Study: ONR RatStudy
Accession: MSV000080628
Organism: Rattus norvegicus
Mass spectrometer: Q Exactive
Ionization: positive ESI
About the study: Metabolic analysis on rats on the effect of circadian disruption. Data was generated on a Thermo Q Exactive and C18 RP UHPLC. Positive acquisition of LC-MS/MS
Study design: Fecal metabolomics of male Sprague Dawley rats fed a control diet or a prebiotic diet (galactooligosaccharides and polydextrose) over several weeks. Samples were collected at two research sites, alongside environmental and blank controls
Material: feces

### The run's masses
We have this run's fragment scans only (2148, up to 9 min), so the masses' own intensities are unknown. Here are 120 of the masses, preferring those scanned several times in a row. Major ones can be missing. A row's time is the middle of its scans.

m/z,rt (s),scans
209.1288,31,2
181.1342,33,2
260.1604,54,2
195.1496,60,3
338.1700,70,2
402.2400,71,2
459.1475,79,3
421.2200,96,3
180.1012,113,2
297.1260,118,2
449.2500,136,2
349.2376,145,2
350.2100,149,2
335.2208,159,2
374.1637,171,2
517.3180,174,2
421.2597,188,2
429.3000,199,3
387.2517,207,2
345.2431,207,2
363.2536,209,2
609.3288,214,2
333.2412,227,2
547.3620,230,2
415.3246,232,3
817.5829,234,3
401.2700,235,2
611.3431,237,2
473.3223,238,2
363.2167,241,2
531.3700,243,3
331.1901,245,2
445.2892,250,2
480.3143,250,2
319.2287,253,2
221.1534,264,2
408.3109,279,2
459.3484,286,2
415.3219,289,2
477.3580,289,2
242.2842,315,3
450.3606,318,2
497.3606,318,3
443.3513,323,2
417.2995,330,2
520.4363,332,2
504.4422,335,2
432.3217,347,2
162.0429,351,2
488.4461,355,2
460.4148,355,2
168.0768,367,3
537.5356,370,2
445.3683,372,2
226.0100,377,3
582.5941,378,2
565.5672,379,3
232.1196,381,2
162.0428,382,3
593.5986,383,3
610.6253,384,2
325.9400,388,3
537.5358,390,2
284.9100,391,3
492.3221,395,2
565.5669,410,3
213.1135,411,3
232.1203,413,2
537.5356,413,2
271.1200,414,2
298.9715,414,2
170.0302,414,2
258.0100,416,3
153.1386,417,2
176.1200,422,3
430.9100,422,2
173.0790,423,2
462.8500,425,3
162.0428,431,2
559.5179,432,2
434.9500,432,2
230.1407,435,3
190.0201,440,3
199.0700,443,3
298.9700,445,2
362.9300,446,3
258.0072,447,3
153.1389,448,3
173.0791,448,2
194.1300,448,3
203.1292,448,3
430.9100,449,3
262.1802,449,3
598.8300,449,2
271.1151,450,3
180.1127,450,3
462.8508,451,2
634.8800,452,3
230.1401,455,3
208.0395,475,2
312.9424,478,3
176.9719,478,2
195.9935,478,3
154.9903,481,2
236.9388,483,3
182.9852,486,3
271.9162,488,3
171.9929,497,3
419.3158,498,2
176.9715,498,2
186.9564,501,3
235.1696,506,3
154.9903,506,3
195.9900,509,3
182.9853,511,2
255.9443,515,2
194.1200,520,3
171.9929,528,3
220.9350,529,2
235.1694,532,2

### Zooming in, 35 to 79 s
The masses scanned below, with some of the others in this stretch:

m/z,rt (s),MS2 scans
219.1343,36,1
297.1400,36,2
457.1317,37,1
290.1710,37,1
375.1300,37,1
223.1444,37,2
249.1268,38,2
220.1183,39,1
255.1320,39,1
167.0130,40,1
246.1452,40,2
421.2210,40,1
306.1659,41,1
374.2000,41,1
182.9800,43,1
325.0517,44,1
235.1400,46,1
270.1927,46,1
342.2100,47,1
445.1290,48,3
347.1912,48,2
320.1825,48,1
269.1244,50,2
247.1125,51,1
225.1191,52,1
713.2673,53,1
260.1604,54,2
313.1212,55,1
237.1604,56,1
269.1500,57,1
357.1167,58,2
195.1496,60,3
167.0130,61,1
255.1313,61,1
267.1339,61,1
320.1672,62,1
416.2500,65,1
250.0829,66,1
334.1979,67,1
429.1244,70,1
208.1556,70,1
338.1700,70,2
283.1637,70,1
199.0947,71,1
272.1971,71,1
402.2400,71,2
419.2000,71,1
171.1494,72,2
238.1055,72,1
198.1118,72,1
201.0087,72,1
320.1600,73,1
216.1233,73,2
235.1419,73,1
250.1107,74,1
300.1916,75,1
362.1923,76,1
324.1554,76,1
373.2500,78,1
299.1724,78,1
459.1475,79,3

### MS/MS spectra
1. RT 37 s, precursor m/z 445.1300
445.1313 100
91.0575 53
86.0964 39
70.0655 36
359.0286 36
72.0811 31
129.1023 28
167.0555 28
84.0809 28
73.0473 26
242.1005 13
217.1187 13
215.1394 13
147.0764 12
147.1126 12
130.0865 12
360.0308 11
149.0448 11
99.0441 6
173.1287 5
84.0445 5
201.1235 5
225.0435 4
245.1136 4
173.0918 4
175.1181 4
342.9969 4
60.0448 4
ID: Reads as metal adduct ion. A better scan would help confirm this.

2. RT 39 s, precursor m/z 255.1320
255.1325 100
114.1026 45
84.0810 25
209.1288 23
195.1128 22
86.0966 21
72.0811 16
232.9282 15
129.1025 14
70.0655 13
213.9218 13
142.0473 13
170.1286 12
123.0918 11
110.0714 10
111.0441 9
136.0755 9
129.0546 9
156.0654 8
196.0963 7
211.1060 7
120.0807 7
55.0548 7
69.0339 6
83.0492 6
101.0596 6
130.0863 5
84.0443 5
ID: C10H20N2NaO4+; most likely C10H20N2O4 as [M+Na]+. No structure assigned. Likely class: Carboxylic acids and derivatives.
Annotated peaks:
- 255.1325 C10H20N2NaO4+ precursor
- 211.1060 C8H16N2NaO3+ (C2H4O lost)
- 196.0963 C10H14NO3+
- 195.1128 C10H15N2O2+
- 156.0654 C7H10NO3+
- 142.0473 C4H9NNaO3+
- 136.0755 C8H10NO+
- 130.0863 C6H12NO2+
- 129.1025 C6H13N2O+
- 129.0546 C6H9O3+
- 123.0918 C7H11N2+
- 120.0807 C8H10N+
- 111.0441 C6H7O2+
- 101.0596 C5H9O2+
- 86.0966 C5H12N+
- 84.0810 C5H10N+
- 84.0443 C4H6NO+
- 83.0492 C5H7O+
- 72.0811 C4H10N+
- 70.0655 C4H8N+
- 69.0339 C4H5O+
- 55.0548 C4H7+

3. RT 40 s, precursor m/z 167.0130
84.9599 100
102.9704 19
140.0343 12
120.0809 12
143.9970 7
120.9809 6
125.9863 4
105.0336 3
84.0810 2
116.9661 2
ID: Probably not a sample metabolite as such: calcium adduct ion, CaC5H7N2O2+.

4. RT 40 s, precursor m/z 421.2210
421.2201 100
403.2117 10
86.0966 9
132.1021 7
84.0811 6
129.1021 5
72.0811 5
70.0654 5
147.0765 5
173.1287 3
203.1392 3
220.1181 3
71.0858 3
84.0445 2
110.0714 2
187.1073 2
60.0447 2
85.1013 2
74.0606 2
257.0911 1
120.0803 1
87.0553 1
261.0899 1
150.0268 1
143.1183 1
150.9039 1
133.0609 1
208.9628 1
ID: Tentative formulas, best first: C22H30N4NaO3+, score 0.08. Mass differences fit H2O to 403.2117. Small ions: 147.0765 C5H11N2O3+, 143.1183 C7H15N2O+, 120.0803 C8H10N+, 87.0553 C3H7N2O+, 86.0966 C5H12N+, 85.1013 C6H13+, 84.0811 C5H10N+, 84.0445 C4H6NO+, 74.0606 C3H8NO+, 72.0811 C4H10N+, 71.0858 C5H11+, 70.0654 C4H8N+, 60.0447 C2H6NO+. Commonly read as 86.0966 (leucine or isoleucine immonium), 84.0811 (lysine or pipecolate immonium), 84.0445 (glutamate or glutamine fragment), though other structures fit.

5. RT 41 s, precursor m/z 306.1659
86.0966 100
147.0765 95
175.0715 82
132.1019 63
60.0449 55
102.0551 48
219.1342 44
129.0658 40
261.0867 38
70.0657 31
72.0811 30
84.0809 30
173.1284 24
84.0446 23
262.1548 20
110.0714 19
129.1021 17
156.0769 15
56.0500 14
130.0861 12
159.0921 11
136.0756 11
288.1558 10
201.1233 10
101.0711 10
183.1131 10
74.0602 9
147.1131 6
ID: C12H24N3O6+; most likely C12H23N3O6 as [M+H]+. No structure assigned. Likely class: Polypeptides.
Structure candidates for C12H23N3O6 [M+H]+, most likely first:
- Ser-Ser-Leu, CC(C)CC(NC(=O)C(CO)NC(=O)C(N)CO)C(=O)O 49%
- Ser-Ser-Ile, CCC(C)C(NC(=O)C(CO)NC(=O)C(N)CO)C(=O)O 10%
- other 41%
Annotated peaks:
- 288.1558 C12H22N3O5+ (H2O lost)
- 219.1342 C9H19N2O4+ (C3H5NO2 lost)
- 201.1233 C9H17N2O3+
- 183.1131 C9H15N2O2+
- 175.0715 C6H11N2O4+
- 173.1284 C8H17N2O2+
- 159.0921 C10H11N2+
- 156.0769 C6H10N3O2+
- 147.1131 C6H15N2O2+
- 147.0765 C5H11N2O3+
- 136.0756 C8H10NO+
- 132.1019 C6H14NO2+
- 130.0861 C6H12NO2+
- 129.1021 C6H13N2O+
- 129.0658 C5H9N2O2+
- 110.0714 C5H8N3+
- 102.0551 C4H8NO2+
- 101.0711 C4H9N2O+
- 86.0966 C5H12N+
- 84.0809 C5H10N+
- 84.0446 C4H6NO+
- 74.0602 C3H8NO+
- 72.0811 C4H10N+
- 70.0657 C4H8N+
- 60.0449 C2H6NO+
- 56.0500 C3H6N+

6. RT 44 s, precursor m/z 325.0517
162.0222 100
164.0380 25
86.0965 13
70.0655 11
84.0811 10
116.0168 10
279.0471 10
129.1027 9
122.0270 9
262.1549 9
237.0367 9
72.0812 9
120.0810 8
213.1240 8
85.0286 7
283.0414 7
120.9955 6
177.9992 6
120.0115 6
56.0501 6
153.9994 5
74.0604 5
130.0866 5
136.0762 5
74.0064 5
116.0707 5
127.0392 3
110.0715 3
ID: Tentative: N,N'-Diacetyl-L-cystine (C10H16N2O6S2, [M+H]+), CC(=O)NC(CSSCC(NC(C)=O)C(=O)O)C(=O)O, or a close isomer. Belongs to Carboxylic acids and derivatives.
Annotated peaks:
- 283.0414 C8H15N2O5S2+ (C2H2O lost)
- 279.0471 C9H15N2O4S2+ (CH2O2 lost)
- 237.0367 C7H13N2O3S2+ (C3H4O3 lost)
- 177.9992 C5H8NO2S2+
- 164.0380 C5H10NO3S+
- 162.0222 C5H8NO3S+
- 153.9994 C3H8NO2S2+
- 122.0270 C3H8NO2S+
- 120.9955 C3H5O3S+
- 120.0115 C3H6NO2S+
- 116.0168 C4H6NOS+
- 74.0064 C2H4NS+

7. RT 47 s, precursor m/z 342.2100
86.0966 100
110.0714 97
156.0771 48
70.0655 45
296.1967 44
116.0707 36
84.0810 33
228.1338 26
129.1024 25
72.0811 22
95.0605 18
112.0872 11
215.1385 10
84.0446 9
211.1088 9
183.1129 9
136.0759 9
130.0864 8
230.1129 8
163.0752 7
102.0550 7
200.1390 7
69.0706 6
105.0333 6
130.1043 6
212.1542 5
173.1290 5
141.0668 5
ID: Small ions: 116.0707 C5H10NO2+, 102.0550 C4H8NO2+, 95.0605 C5H7N2+, 86.0966 C5H12N+, 84.0810 C5H10N+, 84.0446 C4H6NO+, 72.0811 C4H10N+, 70.0655 C4H8N+, 69.0706 C5H9+. Commonly read as 86.0966 (leucine or isoleucine immonium), 84.0810 (lysine or pipecolate immonium), 70.0655 (proline immonium), though other structures fit.

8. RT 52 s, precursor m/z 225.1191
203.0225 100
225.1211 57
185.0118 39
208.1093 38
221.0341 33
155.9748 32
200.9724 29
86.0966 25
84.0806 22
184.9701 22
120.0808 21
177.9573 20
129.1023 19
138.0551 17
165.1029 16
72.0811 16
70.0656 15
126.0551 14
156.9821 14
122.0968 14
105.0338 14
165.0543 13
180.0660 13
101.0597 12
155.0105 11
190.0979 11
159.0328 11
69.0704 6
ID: Small ions: 122.0968 C8H12N+, 86.0966 C5H12N+, 84.0806 C5H10N+, 72.0811 C4H10N+, 70.0656 C4H8N+. Commonly read as 86.0966 (leucine or isoleucine immonium), 84.0806 (lysine or pipecolate immonium), though other structures fit.

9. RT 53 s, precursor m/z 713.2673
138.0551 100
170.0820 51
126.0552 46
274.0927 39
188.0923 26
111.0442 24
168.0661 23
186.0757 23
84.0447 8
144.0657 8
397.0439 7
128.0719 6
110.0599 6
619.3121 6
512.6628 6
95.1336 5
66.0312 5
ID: Tentative composition C28H45N2O19+. Likely class: Organooxygen compounds.
Annotated peaks:
- 274.0927 C11H16NO7+
- 188.0923 C8H14NO4+
- 186.0757 C8H12NO4+
- 170.0820 C8H12NO3+
- 168.0661 C8H10NO3+
- 144.0657 C6H10NO3+
- 138.0551 C7H8NO2+
- 126.0552 C6H8NO2+
- 111.0442 C6H7O2+
- 110.0599 C6H8NO+
- 84.0447 C4H6NO+

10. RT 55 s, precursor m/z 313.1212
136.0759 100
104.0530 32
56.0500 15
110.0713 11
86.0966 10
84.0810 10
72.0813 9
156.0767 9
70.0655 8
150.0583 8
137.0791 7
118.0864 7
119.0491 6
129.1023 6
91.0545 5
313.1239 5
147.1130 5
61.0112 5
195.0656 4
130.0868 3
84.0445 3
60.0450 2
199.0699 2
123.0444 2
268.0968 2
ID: C14H21N2O4S+; most likely C14H20N2O4S as [M+H]+. No structure assigned. Likely class: Carboxylic acids and derivatives.
Structure candidates for C14H20N2O4S [M+H]+, most likely first:
- Tyr-Met, CSCCC(NC(=O)C(N)Cc1ccc(O)cc1)C(=O)O 9%
- Methionyl-tyrosine, CSCCC(N)C(=O)NC(Cc1ccc(O)cc1)C(=O)O 9%
- other 82%
Annotated peaks:
- 313.1239 C14H21N2O4S+ precursor
- 195.0656 C10H11O4+
- 150.0583 C5H12NO2S+
- 147.1130 C6H15N2O2+
- 136.0759 C8H10NO+
- 129.1023 C6H13N2O+
- 119.0491 C8H7O+
- 118.0864 C5H12NO2+
- 104.0530 C4H10NS+
- 91.0545 C7H7+
- 86.0966 C5H12N+
- 84.0810 C5H10N+
- 72.0813 C4H10N+
- 70.0655 C4H8N+
- 61.0112 C2H5S+
- 56.0500 C3H6N+

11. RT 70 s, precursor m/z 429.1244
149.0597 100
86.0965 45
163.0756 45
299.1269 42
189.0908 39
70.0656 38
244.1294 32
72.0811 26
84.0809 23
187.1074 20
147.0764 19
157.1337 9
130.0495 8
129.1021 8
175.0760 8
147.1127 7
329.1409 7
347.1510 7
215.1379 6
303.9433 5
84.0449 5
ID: Small ions: 147.1127 C6H15N2O2+, 147.0764 C5H11N2O3+, 130.0495 C5H8NO3+, 86.0965 C5H12N+, 84.0809 C5H10N+, 72.0811 C4H10N+, 70.0656 C4H8N+. Commonly read as 86.0965 (leucine or isoleucine immonium), 84.0809 (lysine or pipecolate immonium), 70.0656 (proline immonium), though other structures fit.

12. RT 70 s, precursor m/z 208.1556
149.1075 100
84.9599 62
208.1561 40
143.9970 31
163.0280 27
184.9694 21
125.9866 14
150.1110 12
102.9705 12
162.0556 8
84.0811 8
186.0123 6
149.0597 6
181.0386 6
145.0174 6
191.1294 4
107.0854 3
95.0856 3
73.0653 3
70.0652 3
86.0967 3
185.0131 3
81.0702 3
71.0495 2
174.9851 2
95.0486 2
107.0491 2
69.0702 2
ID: Tentative composition C10H18N5+. The call may need more than this one scan. Much of the strong signal is not assigned to this ion.

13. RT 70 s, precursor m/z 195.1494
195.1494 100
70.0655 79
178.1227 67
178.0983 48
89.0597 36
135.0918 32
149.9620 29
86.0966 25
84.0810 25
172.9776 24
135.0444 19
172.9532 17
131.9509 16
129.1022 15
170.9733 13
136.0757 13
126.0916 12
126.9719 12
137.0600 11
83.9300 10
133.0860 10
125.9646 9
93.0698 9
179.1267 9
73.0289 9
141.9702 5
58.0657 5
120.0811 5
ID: C11H19N2O+; most likely C11H15NO as [M+NH4]+. No structure assigned. A better scan would help confirm this.
Annotated peaks:
- 195.1494 C11H19N2O+ precursor
- 178.1227 C11H16NO+ (NH3 lost)
- 136.0757 C8H10NO+ (C3H9N lost)
- 135.0918 C8H11N2+ (C3H8O lost)
- 129.1022 C6H13N2O+ (C5H6 lost)
- 126.0916 C7H12NO+ (C4H7N lost)
- 120.0811 C8H10N+ (C3H9NO lost)
- 93.0698 C7H9+
- 86.0966 C5H12N+
- 84.0810 C5H10N+
- 70.0655 C4H8N+
- 58.0657 C3H8N+

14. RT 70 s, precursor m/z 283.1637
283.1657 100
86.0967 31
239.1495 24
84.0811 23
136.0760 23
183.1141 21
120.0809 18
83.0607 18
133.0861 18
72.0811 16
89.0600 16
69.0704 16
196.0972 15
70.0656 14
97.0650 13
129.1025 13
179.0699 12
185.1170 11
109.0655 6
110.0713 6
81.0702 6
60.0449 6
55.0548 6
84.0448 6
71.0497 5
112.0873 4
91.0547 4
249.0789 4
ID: Tentative composition C14H23N2O4+. The call may need more than this one scan.
Annotated peaks:
- 283.1657 C14H23N2O4+ precursor
- 196.0972 C10H14NO3+ (C4H9NO lost)
- 185.1170 C10H17O3+ (C4H6N2O lost)
- 179.0699 C10H11O3+
- 136.0760 C8H10NO+
- 129.1025 C6H13N2O+
- 120.0809 C8H10N+
- 109.0655 C7H9O+
- 97.0650 C6H9O+
- 91.0547 C7H7+
- 86.0967 C5H12N+
- 84.0811 C5H10N+
- 84.0448 C4H6NO+
- 83.0607 C4H7N2+
- 81.0702 C6H9+
- 72.0811 C4H10N+
- 71.0497 C4H7O+
- 70.0656 C4H8N+
- 69.0704 C5H9+
- 60.0449 C2H6NO+
- 55.0548 C4H7+

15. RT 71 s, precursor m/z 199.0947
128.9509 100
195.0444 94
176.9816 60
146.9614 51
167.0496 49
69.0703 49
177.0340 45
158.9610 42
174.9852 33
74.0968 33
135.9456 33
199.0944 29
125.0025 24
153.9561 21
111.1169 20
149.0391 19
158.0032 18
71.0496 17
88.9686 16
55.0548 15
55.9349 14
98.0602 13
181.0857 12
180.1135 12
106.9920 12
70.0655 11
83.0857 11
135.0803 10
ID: Small ions: 111.1169 C8H15+, 83.0857 C6H11+, 71.0496 C4H7O+, 70.0655 C4H8N+, 69.0703 C5H9+, 55.0548 C4H7+.

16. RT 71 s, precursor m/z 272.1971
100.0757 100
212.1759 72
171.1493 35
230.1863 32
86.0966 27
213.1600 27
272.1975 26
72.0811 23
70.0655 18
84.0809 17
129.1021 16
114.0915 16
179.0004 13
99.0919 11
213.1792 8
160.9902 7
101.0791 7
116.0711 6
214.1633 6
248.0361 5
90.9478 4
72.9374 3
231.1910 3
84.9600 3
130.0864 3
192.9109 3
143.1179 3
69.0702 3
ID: Tentatively N-[4-[3-acetamidopropyl(acetyl)amino]butyl]acetamide, CC(=O)NCCCCN(CCCNC(C)=O)C(C)=O (C13H25N3O3, [M+H]+). Likely class: Carboxylic acids and derivatives.
Structure candidates for C13H25N3O3 [M+H]+, most likely first:
- N-[4-[3-acetamidopropyl(acetyl)amino]butyl]acetamide, CC(=O)NCCCCN(CCCNC(C)=O)C(C)=O 55%
- other 45%
Annotated peaks:
- 272.1975 C13H26N3O3+ precursor
- 230.1863 C11H24N3O2+ (C2H2O lost)
- 213.1600 C11H21N2O2+ (C2H5NO lost)
- 212.1759 C11H22N3O+ (C2H4O2 lost)
- 171.1493 C9H19N2O+
- 129.1021 C6H13N2O+
- 116.0711 C5H10NO2+
- 114.0915 C6H12NO+
- 100.0757 C5H10NO+
- 99.0919 C5H11N2+
- 86.0966 C5H12N+
- 84.0809 C5H10N+
- 72.0811 C4H10N+
- 70.0655 C4H8N+

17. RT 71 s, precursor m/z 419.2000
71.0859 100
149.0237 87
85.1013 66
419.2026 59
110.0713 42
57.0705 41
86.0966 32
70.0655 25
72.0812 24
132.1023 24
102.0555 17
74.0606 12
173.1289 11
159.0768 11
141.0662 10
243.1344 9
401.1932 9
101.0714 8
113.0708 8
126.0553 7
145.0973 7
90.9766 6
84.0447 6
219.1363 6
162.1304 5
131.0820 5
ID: Small ions: 145.0973 C6H13N2O2+, 132.1023 C6H14NO2+, 113.0708 C5H9N2O+, 102.0555 C4H8NO2+, 101.0714 C4H9N2O+, 86.0966 C5H12N+, 85.1013 C6H13+, 84.0447 C4H6NO+, 74.0606 C3H8NO+, 72.0812 C4H10N+, 71.0859 C5H11+, 70.0655 C4H8N+, 57.0705 C4H9+. Commonly read as 86.0966 (leucine or isoleucine immonium), 70.0655 (proline immonium), though other structures fit.

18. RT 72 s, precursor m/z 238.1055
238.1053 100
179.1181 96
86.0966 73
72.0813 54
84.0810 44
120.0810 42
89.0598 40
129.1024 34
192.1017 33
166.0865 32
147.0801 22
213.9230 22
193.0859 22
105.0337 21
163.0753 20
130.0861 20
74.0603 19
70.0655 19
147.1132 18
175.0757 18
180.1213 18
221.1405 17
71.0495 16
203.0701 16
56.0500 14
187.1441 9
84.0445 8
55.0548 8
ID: Tentative composition C10H17NNaO4+. A better scan would help confirm this.
Annotated peaks:
- 238.1053 C10H17NNaO4+ precursor
- 166.0865 C9H12NO2+
- 163.0753 C10H11O2+
- 147.0801 C10H11O+
- 130.0861 C6H12NO2+
- 120.0810 C8H10N+
- 105.0337 C7H5O+
- 89.0598 C4H9O2+
- 86.0966 C5H12N+
- 84.0810 C5H10N+
- 84.0445 C4H6NO+
- 74.0603 C3H8NO+
- 72.0813 C4H10N+
- 71.0495 C4H7O+
- 70.0655 C4H8N+
- 56.0500 C3H6N+
- 55.0548 C4H7+

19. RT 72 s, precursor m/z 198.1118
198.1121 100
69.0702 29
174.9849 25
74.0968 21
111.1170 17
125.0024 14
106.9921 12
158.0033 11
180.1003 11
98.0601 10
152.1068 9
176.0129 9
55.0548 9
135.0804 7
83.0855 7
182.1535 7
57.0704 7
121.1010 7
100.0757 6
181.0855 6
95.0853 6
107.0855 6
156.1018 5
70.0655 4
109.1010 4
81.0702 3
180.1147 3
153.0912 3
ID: Tentative composition C10H16NO3+.
Annotated peaks:
- 198.1121 C10H16NO3+ precursor
- 181.0855 C10H13O3+ (NH3 lost)
- 156.1018 C8H14NO2+ (C2H2O lost)
- 153.0912 C9H13O2+ (CH3NO lost)
- 152.1068 C9H14NO+ (CH2O2 lost)
- 135.0804 C9H11O+ (CH5NO2 lost)
- 121.1010 C9H13+ (CH3NO3 lost)
- 111.1170 C8H15+ (C2HNO3 lost)
- 109.1010 C8H13+ (C2H3NO3 lost)
- 107.0855 C8H11+ (C2H5NO3 lost)
- 100.0757 C5H10NO+ (C5H6O2 lost)
- 98.0601 C5H8NO+
- 95.0853 C7H11+
- 83.0855 C6H11+
- 81.0702 C6H9+
- 74.0968 C4H12N+
- 70.0655 C4H8N+
- 69.0702 C5H9+
- 57.0704 C4H9+
- 55.0548 C4H7+

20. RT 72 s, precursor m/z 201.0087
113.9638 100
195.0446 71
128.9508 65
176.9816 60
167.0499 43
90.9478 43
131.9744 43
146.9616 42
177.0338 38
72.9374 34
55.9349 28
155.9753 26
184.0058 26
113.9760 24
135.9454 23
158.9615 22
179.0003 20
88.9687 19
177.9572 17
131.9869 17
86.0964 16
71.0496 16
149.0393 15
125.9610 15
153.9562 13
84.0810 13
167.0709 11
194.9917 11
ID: Reads as inorganic or metal-containing ion.

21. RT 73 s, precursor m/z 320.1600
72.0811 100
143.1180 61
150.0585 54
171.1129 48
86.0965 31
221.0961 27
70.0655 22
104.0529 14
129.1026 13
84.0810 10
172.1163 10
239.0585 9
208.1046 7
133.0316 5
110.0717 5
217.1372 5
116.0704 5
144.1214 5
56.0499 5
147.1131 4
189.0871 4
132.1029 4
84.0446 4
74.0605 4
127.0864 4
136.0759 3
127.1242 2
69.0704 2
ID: Tentative composition C16H22N3O4+. Another ion of the same compound would help confirm this.
Annotated peaks:
- 221.0961 C14H11N3+•
- 171.1129 C8H15N2O2+
- 147.1131 C6H15N2O2+
- 143.1180 C7H15N2O+
- 129.1026 C6H13N2O+
- 116.0704 C5H10NO2+
- 110.0717 C5H8N3+
- 86.0965 C5H12N+
- 84.0810 C5H10N+
- 72.0811 C4H10N+
- 70.0655 C4H8N+
- 56.0499 C3H6N+

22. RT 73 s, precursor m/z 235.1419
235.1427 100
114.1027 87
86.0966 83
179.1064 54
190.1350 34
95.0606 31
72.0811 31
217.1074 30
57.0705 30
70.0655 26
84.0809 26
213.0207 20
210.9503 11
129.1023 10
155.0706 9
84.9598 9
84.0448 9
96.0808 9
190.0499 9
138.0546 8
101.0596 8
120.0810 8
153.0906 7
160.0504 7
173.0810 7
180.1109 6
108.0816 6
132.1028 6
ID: Small ions: 132.1028 C6H14NO2+, 108.0816 C7H10N+, 96.0808 C6H10N+, 95.0606 C5H7N2+, 86.0966 C5H12N+, 84.0809 C5H10N+, 84.0448 C4H6NO+, 72.0811 C4H10N+, 70.0655 C4H8N+, 57.0705 C4H9+. Commonly read as 86.0966 (leucine or isoleucine immonium), 84.0809 (lysine or pipecolate immonium), 70.0655 (proline immonium), though other structures fit.

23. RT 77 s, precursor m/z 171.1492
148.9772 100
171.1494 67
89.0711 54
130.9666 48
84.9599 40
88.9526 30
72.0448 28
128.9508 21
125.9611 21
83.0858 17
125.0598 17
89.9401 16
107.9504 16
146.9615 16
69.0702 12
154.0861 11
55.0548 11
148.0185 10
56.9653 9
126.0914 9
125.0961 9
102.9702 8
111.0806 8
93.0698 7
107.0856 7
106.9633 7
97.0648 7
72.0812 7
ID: Tentative composition C9H19N2O+. Much of the strong signal is not assigned to this ion.

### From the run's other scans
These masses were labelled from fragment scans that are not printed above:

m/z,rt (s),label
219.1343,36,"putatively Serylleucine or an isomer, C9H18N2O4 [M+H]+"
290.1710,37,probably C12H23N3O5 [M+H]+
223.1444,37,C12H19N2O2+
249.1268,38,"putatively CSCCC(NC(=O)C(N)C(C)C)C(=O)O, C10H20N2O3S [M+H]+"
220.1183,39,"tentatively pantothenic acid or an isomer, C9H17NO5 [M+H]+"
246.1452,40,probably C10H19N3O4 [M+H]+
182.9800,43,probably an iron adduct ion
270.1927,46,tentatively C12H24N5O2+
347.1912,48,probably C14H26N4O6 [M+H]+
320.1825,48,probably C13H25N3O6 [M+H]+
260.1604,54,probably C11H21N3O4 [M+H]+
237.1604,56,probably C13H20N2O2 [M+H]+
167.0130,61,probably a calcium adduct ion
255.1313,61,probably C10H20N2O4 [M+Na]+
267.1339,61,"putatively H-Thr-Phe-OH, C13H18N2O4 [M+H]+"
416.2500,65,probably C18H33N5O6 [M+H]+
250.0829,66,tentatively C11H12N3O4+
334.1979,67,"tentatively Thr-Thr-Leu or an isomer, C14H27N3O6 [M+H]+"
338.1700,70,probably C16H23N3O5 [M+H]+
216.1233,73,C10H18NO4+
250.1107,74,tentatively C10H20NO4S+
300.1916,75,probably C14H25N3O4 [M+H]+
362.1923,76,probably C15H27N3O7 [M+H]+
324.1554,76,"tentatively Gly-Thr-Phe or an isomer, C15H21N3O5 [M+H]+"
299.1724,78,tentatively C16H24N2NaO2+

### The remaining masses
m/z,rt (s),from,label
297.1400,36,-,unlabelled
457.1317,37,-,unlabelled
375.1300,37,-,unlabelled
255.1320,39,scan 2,probably C10H20N2O4 [M+Na]+
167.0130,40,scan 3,probably a calcium adduct ion
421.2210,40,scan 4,unlabelled
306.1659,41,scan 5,probably C12H23N3O6 [M+H]+
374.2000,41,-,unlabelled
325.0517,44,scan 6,"tentatively N,N'-Diacetyl-L-cystine or an isomer, C10H16N2O6S2 [M+H]+"
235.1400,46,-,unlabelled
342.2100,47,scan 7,unlabelled
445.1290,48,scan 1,probably a metal adduct ion
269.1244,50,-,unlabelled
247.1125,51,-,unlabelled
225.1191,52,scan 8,unlabelled
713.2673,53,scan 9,tentatively C28H45N2O19+
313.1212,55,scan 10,probably C14H20N2O4S [M+H]+
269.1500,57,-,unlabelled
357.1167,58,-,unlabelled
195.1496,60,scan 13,probably C11H15NO [M+NH4]+
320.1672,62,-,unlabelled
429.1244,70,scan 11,unlabelled
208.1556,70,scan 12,tentatively C10H18N5+ (the spectrum may be mixed)
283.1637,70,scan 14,tentatively C14H23N2O4+
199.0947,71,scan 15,unlabelled
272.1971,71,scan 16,"tentatively N-[4-[3-acetamidopropyl(acetyl)amino]butyl]acetamide, C13H25N3O3 [M+H]+"
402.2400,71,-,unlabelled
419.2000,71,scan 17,unlabelled
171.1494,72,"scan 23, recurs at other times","tentatively C9H19N2O+ (the spectrum may be mixed) (perhaps background, or a peak's tail)"
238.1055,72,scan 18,tentatively C10H17NNaO4+
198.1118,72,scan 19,tentatively C10H16NO3+
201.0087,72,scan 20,probably an inorganic or metal-containing ion
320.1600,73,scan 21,tentatively C16H22N3O4+
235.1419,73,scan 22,unlabelled
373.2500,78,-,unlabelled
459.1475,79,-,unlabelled